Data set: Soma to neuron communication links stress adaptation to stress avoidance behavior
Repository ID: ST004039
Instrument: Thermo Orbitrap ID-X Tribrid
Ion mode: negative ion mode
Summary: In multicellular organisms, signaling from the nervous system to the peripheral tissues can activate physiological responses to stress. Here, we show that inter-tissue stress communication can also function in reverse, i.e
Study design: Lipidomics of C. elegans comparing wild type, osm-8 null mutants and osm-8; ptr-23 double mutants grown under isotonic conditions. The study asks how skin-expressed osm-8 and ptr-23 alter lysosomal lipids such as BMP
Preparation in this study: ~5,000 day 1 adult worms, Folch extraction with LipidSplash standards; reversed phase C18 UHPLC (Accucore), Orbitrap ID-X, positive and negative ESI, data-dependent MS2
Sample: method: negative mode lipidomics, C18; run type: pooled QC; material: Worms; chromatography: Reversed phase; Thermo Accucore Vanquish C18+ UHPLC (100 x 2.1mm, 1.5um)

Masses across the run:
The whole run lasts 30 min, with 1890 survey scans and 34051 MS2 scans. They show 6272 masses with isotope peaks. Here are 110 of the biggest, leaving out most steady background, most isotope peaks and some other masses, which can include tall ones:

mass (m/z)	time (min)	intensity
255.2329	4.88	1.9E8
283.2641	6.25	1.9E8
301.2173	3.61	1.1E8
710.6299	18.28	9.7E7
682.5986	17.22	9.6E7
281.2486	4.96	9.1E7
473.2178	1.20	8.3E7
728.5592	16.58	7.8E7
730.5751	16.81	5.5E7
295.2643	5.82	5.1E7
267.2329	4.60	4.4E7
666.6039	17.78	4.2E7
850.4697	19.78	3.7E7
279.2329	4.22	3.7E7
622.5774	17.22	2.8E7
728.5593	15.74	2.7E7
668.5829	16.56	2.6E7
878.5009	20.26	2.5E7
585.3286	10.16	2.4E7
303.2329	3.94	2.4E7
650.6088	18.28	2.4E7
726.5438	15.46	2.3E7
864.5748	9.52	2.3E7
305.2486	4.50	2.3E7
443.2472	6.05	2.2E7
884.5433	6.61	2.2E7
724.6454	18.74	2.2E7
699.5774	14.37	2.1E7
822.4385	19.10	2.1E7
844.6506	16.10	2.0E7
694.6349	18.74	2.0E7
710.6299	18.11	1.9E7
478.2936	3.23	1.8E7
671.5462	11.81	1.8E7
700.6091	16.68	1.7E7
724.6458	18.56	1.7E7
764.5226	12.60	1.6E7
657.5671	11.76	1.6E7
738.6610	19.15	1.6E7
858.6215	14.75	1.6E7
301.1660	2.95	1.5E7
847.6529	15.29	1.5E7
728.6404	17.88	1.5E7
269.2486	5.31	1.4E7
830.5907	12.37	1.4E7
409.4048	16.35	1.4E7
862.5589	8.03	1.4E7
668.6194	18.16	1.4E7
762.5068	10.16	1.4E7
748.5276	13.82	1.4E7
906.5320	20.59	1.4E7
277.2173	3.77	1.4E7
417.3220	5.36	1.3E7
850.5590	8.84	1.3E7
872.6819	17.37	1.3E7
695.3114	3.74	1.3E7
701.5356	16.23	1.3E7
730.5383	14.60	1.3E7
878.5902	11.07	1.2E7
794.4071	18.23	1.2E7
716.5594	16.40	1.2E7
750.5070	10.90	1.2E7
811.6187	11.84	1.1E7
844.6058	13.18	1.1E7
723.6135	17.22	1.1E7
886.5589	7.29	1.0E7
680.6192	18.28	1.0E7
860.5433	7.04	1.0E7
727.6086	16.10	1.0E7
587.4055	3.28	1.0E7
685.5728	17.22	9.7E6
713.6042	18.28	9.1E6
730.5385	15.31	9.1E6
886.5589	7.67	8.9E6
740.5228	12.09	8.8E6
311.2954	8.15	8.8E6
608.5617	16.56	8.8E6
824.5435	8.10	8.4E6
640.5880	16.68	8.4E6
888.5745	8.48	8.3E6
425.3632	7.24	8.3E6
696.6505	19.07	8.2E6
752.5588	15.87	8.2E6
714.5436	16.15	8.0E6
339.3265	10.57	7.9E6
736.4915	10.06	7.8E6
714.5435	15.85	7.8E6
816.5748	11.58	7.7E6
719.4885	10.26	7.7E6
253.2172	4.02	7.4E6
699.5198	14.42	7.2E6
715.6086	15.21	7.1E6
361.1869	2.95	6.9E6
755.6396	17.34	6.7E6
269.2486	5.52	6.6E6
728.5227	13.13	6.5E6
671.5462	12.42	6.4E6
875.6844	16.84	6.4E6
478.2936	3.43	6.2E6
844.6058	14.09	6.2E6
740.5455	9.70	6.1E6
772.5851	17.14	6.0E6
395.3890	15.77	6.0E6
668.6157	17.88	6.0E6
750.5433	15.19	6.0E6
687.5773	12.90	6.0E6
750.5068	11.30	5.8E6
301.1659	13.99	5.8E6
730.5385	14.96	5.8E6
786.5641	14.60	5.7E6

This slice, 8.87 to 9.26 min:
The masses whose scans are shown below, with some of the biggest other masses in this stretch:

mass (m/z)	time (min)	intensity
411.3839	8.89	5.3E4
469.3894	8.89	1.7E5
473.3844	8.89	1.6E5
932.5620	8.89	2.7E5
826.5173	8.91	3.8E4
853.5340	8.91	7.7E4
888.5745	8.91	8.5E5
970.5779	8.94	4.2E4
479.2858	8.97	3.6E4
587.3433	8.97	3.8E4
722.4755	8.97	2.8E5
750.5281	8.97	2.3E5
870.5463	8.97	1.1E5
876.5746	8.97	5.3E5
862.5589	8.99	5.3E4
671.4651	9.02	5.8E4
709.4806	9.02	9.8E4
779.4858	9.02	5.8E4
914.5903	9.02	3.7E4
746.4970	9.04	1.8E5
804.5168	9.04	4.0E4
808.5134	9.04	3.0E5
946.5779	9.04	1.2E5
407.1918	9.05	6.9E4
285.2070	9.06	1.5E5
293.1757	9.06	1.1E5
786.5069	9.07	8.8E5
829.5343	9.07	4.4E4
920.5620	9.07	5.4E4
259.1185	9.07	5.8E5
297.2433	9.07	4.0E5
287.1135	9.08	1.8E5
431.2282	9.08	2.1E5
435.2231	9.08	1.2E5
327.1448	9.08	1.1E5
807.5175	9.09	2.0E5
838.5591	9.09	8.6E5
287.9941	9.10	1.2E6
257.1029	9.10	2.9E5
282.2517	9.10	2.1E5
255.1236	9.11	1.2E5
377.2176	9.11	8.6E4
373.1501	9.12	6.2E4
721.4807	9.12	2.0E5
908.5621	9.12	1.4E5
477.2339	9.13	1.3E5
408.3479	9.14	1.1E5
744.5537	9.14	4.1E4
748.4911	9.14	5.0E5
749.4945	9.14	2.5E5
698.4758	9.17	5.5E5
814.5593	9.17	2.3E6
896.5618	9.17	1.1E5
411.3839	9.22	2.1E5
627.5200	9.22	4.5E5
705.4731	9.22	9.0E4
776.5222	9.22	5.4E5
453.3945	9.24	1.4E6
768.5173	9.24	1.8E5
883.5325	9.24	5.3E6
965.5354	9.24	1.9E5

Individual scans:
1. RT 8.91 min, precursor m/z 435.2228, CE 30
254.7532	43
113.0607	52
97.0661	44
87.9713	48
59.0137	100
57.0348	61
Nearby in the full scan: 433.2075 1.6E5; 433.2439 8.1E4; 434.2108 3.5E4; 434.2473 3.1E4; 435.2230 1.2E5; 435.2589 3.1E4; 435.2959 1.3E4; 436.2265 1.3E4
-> Tentative composition C20H35O10-. This scan alone may not settle the call.
Fragment ions: 57.0348 = C3H5O- | 59.0137 = C2H3O2- | 97.0661 = C6H9O- | 113.0607 = C6H9O2-

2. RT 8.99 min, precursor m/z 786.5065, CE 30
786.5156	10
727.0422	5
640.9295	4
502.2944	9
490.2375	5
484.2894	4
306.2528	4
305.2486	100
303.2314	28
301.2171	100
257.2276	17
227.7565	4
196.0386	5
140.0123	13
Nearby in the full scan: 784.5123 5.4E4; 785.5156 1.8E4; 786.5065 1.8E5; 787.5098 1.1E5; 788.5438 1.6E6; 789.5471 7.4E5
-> The fragments point to phosphatidylethanolamine: PE 20:3_20:5, C45H74NO8P, [M-H]-.
Fragment ions: 140.0123 = C2H7NO4P- | 196.0386 = C5H11NO5P- | 257.2276 = C19H29- | 301.2171 = C20H29O2- | 305.2486 = C20H33O2- | 490.2375 = C26H37NO6P- | 502.2944 = C25H45NO7P- | 786.5156 = C45H73NO8P- precursor

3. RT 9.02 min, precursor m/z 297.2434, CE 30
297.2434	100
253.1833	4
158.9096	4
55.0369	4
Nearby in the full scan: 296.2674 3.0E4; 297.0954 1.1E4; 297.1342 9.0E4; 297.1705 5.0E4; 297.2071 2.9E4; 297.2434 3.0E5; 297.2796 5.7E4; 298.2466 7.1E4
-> Tentative composition C18H33O3-. This scan alone may not settle the call.

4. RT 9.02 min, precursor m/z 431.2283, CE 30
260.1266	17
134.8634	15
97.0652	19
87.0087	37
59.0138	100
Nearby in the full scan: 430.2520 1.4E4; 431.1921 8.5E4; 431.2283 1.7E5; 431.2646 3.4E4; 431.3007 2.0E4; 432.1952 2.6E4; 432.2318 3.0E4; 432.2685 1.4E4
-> Composition C21H35O9-; not identified further. This scan alone may not settle the call.
Fragment ions: 59.0138 = C2H3O2- | 87.0087 = C3H3O3- | 97.0652 = C6H9O-

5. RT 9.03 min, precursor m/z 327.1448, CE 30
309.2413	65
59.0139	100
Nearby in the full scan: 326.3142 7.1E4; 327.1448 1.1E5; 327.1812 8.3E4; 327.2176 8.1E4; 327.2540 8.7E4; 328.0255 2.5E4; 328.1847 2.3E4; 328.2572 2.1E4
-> Tentative composition C16H23O7-. This scan alone may not settle the call. The spectrum may be mixed.
Fragment ions: 59.0139 = C2H3O2-

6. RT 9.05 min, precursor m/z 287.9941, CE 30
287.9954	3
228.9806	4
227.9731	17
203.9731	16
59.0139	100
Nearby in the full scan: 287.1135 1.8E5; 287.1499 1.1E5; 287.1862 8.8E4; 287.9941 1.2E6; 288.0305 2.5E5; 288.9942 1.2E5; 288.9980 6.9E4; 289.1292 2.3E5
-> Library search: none. Ranked ion formulas (unconfirmed): C8H8N3O5P2-, score 0.64. If right, neutral C8H9N3O5P2, [M-H]-. Under C8H8N3O5P2-: fragments: 227.9731 C6H4N3O3P2-, 203.9731 C4H4N3O3P2-, 59.0139 C2H3O2-. Losses from the precursor: C2H4O2 to 227.9731.

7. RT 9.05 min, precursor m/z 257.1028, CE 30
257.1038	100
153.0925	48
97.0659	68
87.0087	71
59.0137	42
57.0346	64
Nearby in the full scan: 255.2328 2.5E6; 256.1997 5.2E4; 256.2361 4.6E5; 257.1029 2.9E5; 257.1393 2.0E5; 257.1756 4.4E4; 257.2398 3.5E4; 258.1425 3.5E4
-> Likely formula C12H18O6 ([M-H]-, ion C12H17O6-). The spectrum may be mixed.
Fragment ions: 57.0346 = C3H5O- | 59.0137 = C2H3O2- | 87.0087 = C3H3O3- | 97.0659 = C6H9O- | 153.0925 = C9H13O2- | 257.1038 = C12H17O6- precursor

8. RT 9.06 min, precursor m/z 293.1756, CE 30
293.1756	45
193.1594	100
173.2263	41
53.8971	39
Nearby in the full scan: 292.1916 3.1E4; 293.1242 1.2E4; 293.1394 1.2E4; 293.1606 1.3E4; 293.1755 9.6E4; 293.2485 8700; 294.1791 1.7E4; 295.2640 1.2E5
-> Likely formula C17H26O4 ([M-H]-, ion C17H25O4-).
Fragment ions: 193.1594 = C13H21O- | 293.1756 = C17H25O4- precursor

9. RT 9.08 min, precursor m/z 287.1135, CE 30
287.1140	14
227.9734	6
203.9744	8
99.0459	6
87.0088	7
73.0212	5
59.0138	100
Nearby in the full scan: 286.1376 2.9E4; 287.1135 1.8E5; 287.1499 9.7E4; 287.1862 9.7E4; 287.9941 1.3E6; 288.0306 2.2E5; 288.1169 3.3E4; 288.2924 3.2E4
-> Tentative composition C13H19O7-. The spectrum may be mixed.
Fragment ions: 59.0138 = C2H3O2- | 87.0088 = C3H3O3- | 99.0459 = C5H7O2- | 287.1140 = C13H19O7- precursor

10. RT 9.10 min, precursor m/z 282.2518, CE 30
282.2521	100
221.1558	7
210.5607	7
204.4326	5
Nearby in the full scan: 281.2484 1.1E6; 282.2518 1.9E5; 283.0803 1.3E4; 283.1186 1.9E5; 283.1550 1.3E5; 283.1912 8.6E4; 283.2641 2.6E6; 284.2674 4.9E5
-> Tentative composition C18H33O2-. What was isolated is the M+1 isotope of that ion.

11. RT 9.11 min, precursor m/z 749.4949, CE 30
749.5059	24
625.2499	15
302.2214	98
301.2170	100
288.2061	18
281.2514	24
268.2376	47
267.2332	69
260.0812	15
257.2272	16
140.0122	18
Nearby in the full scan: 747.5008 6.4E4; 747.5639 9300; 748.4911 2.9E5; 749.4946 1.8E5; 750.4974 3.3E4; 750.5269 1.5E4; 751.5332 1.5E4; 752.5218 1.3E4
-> Tentative composition C42H71NO8P-.

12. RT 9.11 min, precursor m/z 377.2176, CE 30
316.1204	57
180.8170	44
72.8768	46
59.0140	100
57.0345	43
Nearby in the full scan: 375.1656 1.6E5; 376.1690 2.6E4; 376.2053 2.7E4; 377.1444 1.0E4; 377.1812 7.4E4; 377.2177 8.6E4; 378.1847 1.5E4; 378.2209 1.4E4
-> Composition C18H33O8-; not identified further. Some main peaks are unassigned, so the spectrum may be mixed.

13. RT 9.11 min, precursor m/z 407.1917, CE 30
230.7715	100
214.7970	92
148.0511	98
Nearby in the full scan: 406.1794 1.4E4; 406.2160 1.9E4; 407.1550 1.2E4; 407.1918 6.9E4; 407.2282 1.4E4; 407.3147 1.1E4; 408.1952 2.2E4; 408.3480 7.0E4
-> Tentative composition C18H31O10-. This scan alone may not settle the call. Some main peaks are unassigned, so the spectrum may be mixed.

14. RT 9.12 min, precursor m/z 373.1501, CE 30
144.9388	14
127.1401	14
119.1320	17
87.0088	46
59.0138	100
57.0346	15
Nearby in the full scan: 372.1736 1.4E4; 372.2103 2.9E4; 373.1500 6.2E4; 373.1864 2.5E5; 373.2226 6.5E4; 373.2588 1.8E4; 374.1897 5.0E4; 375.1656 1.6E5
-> Tentative composition C17H25O9-. This scan alone may not settle the call. The spectrum may be mixed.
Fragment ions: 57.0346 = C3H5O- | 59.0138 = C2H3O2- | 87.0088 = C3H3O3-

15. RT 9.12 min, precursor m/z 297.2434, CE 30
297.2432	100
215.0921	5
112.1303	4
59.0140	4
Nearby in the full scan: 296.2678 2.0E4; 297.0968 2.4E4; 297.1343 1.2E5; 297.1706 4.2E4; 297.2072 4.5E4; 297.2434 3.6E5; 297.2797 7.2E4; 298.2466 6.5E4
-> Tentative composition C18H33O3-.

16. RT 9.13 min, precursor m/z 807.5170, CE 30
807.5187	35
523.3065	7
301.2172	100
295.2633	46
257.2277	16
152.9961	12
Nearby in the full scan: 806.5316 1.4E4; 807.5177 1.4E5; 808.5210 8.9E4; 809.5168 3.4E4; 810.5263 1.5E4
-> Lipid: PG 19:1_20:5 (C45H77O10P, [M-H]-).
Fragment ions: 152.9961 = C3H6O5P- | 257.2277 = C19H29- | 295.2633 = C19H35O2- | 301.2172 = C20H29O2- | 807.5187 = C45H76O10P- precursor

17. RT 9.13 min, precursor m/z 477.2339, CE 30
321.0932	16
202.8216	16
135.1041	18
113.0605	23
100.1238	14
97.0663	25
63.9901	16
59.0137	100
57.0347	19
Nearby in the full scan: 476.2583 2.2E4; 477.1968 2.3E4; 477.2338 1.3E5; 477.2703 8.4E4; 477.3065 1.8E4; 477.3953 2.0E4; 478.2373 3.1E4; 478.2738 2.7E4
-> Tentative composition C22H37O11-. The spectrum may be mixed.
Fragment ions: 57.0347 = C3H5O- | 59.0137 = C2H3O2- | 97.0663 = C6H9O- | 113.0605 = C6H9O2-

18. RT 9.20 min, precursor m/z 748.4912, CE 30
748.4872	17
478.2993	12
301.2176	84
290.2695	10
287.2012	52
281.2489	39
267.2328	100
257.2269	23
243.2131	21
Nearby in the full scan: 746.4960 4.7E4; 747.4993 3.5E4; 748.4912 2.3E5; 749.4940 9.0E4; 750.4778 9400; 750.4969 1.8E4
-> Likely formula C42H72NO8P ([M-H]-, ion C42H71NO8P-).
Fragment ions: 257.2269 = C19H29- | 267.2328 = C17H31O2- | 281.2489 = C18H33O2- | 287.2012 = C19H27O2- | 290.2695 = C16H36NO3- | 301.2176 = C20H29O2- | 748.4872 = C42H71NO8P- precursor

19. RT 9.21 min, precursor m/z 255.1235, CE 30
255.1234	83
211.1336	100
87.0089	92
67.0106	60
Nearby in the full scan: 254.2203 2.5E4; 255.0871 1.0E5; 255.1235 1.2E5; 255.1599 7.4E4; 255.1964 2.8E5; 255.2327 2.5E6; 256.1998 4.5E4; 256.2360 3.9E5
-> Composition C13H19O5-; not identified further.
Fragment ions: 87.0089 = C3H3O3- | 211.1336 = C12H19O3- loss of CO2 | 255.1234 = C13H19O5- precursor

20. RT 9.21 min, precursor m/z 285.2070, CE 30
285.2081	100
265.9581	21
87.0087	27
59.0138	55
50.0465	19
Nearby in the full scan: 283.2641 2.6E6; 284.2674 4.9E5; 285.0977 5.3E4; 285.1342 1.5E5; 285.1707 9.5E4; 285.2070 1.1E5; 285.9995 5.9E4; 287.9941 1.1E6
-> Composition C16H29O4-; not identified further.
Fragment ions: 59.0138 = C2H3O2- | 87.0087 = C3H3O3- | 285.2081 = C16H29O4- precursor

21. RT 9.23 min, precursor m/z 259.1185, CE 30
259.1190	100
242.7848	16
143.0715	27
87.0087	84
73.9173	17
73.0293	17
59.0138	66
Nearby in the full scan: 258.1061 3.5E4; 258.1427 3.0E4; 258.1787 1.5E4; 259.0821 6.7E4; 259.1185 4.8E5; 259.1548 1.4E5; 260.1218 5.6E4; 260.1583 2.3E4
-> Composition C12H19O6-; not identified further.
Fragment ions: 59.0138 = C2H3O2- | 73.0293 = C3H5O2- | 87.0087 = C3H3O3- | 143.0715 = C7H11O3- | 259.1190 = C12H19O6- precursor

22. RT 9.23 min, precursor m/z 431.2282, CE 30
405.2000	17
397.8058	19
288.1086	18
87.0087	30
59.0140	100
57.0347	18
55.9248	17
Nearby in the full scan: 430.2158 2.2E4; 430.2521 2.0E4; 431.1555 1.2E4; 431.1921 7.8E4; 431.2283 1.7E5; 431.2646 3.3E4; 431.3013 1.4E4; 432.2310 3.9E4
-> Composition C21H35O9-; not identified further.
Fragment ions: 57.0347 = C3H5O- | 59.0140 = C2H3O2- | 87.0087 = C3H3O3-

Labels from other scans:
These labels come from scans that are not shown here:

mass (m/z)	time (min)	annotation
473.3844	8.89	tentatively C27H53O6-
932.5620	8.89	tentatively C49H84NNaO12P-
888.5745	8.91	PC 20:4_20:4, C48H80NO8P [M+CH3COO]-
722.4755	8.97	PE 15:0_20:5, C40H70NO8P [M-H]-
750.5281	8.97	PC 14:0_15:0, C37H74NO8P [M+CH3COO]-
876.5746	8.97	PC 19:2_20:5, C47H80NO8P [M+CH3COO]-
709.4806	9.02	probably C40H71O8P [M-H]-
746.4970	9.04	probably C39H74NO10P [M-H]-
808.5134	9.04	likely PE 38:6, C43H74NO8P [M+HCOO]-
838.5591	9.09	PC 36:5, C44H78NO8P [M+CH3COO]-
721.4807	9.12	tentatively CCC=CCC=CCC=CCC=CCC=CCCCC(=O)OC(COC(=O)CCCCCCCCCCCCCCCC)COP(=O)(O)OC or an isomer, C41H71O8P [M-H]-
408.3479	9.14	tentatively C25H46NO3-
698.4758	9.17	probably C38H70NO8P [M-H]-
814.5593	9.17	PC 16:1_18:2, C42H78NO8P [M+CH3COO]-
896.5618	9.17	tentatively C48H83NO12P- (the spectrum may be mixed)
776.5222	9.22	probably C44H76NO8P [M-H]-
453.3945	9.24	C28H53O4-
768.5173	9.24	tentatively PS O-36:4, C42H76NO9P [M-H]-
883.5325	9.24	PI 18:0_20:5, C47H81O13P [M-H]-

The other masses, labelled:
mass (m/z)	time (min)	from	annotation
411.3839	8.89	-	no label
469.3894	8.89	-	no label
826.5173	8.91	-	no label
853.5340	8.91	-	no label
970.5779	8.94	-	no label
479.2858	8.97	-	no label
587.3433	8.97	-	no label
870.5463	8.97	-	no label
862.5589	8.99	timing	probably [M+HCOO]- of the molecule that gives 876.5746 (PC 19:2_20:5)
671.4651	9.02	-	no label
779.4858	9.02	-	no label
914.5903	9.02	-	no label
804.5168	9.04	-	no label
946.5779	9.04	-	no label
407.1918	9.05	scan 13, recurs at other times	tentatively C18H31O10- (the spectrum may be mixed) (perhaps background, or a peak's tail)
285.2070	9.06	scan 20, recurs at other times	C16H29O4- (perhaps background, or a peak's tail)
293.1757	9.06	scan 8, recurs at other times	probably C17H26O4 [M-H]- (perhaps background, or a peak's tail)
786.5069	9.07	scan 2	PE 20:3_20:5, C45H74NO8P [M-H]-
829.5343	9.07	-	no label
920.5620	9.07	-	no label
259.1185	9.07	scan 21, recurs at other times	C12H19O6- (perhaps background, or a peak's tail)
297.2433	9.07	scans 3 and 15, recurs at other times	tentatively C18H33O3- (perhaps background, or a peak's tail)
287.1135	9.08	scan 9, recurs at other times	tentatively C13H19O7- (the spectrum may be mixed) (perhaps background, or a peak's tail)
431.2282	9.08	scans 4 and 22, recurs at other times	probably C21H35O9- (perhaps background, or a peak's tail)
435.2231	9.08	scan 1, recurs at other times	tentatively C20H35O10- (perhaps background, or a peak's tail)
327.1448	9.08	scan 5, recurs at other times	tentatively C16H23O7- (the spectrum may be mixed) (perhaps background, or a peak's tail)
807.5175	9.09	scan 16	PG 19:1_20:5 or its isomer BMP, C45H77O10P [M-H]-
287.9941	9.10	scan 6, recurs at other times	no label (perhaps background, or a peak's tail)
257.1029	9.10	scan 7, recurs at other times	probably C12H18O6 [M-H]- (the spectrum may be mixed) (perhaps background, or a peak's tail)
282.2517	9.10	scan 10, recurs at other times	perhaps an isotope peak of C18H33O2- (perhaps background, or a peak's tail)
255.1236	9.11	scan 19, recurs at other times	C13H19O5- (perhaps background, or a peak's tail)
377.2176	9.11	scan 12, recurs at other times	probably C18H33O8- (the spectrum may be mixed) (perhaps background, or a peak's tail)
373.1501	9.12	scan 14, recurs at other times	tentatively C17H25O9- (the spectrum may be mixed) (perhaps background, or a peak's tail)
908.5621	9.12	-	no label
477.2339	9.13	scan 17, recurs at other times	tentatively C22H37O11- (the spectrum may be mixed) (perhaps background, or a peak's tail)
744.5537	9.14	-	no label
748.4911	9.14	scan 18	probably C42H72NO8P [M-H]-
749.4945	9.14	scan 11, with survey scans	probably an isotope peak of 748.4911
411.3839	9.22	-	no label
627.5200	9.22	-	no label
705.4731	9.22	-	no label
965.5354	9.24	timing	probably [M-H+CH3COONa]- of the molecule that gives 883.5325 (PI 18:0_20:5)

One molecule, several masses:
- At 8.97 min, 2 masses probably come from one molecule, PC 19:2_20:5 (C47H80NO8P): 876.5746 [M+CH3COO]- and 862.5589 [M+HCOO]-.
- At 9.24 min, 2 masses probably come from one molecule, PI 18:0_20:5 (C47H81O13P): 883.5325 [M-H]- and 965.5354 [M-H+CH3COONa]-.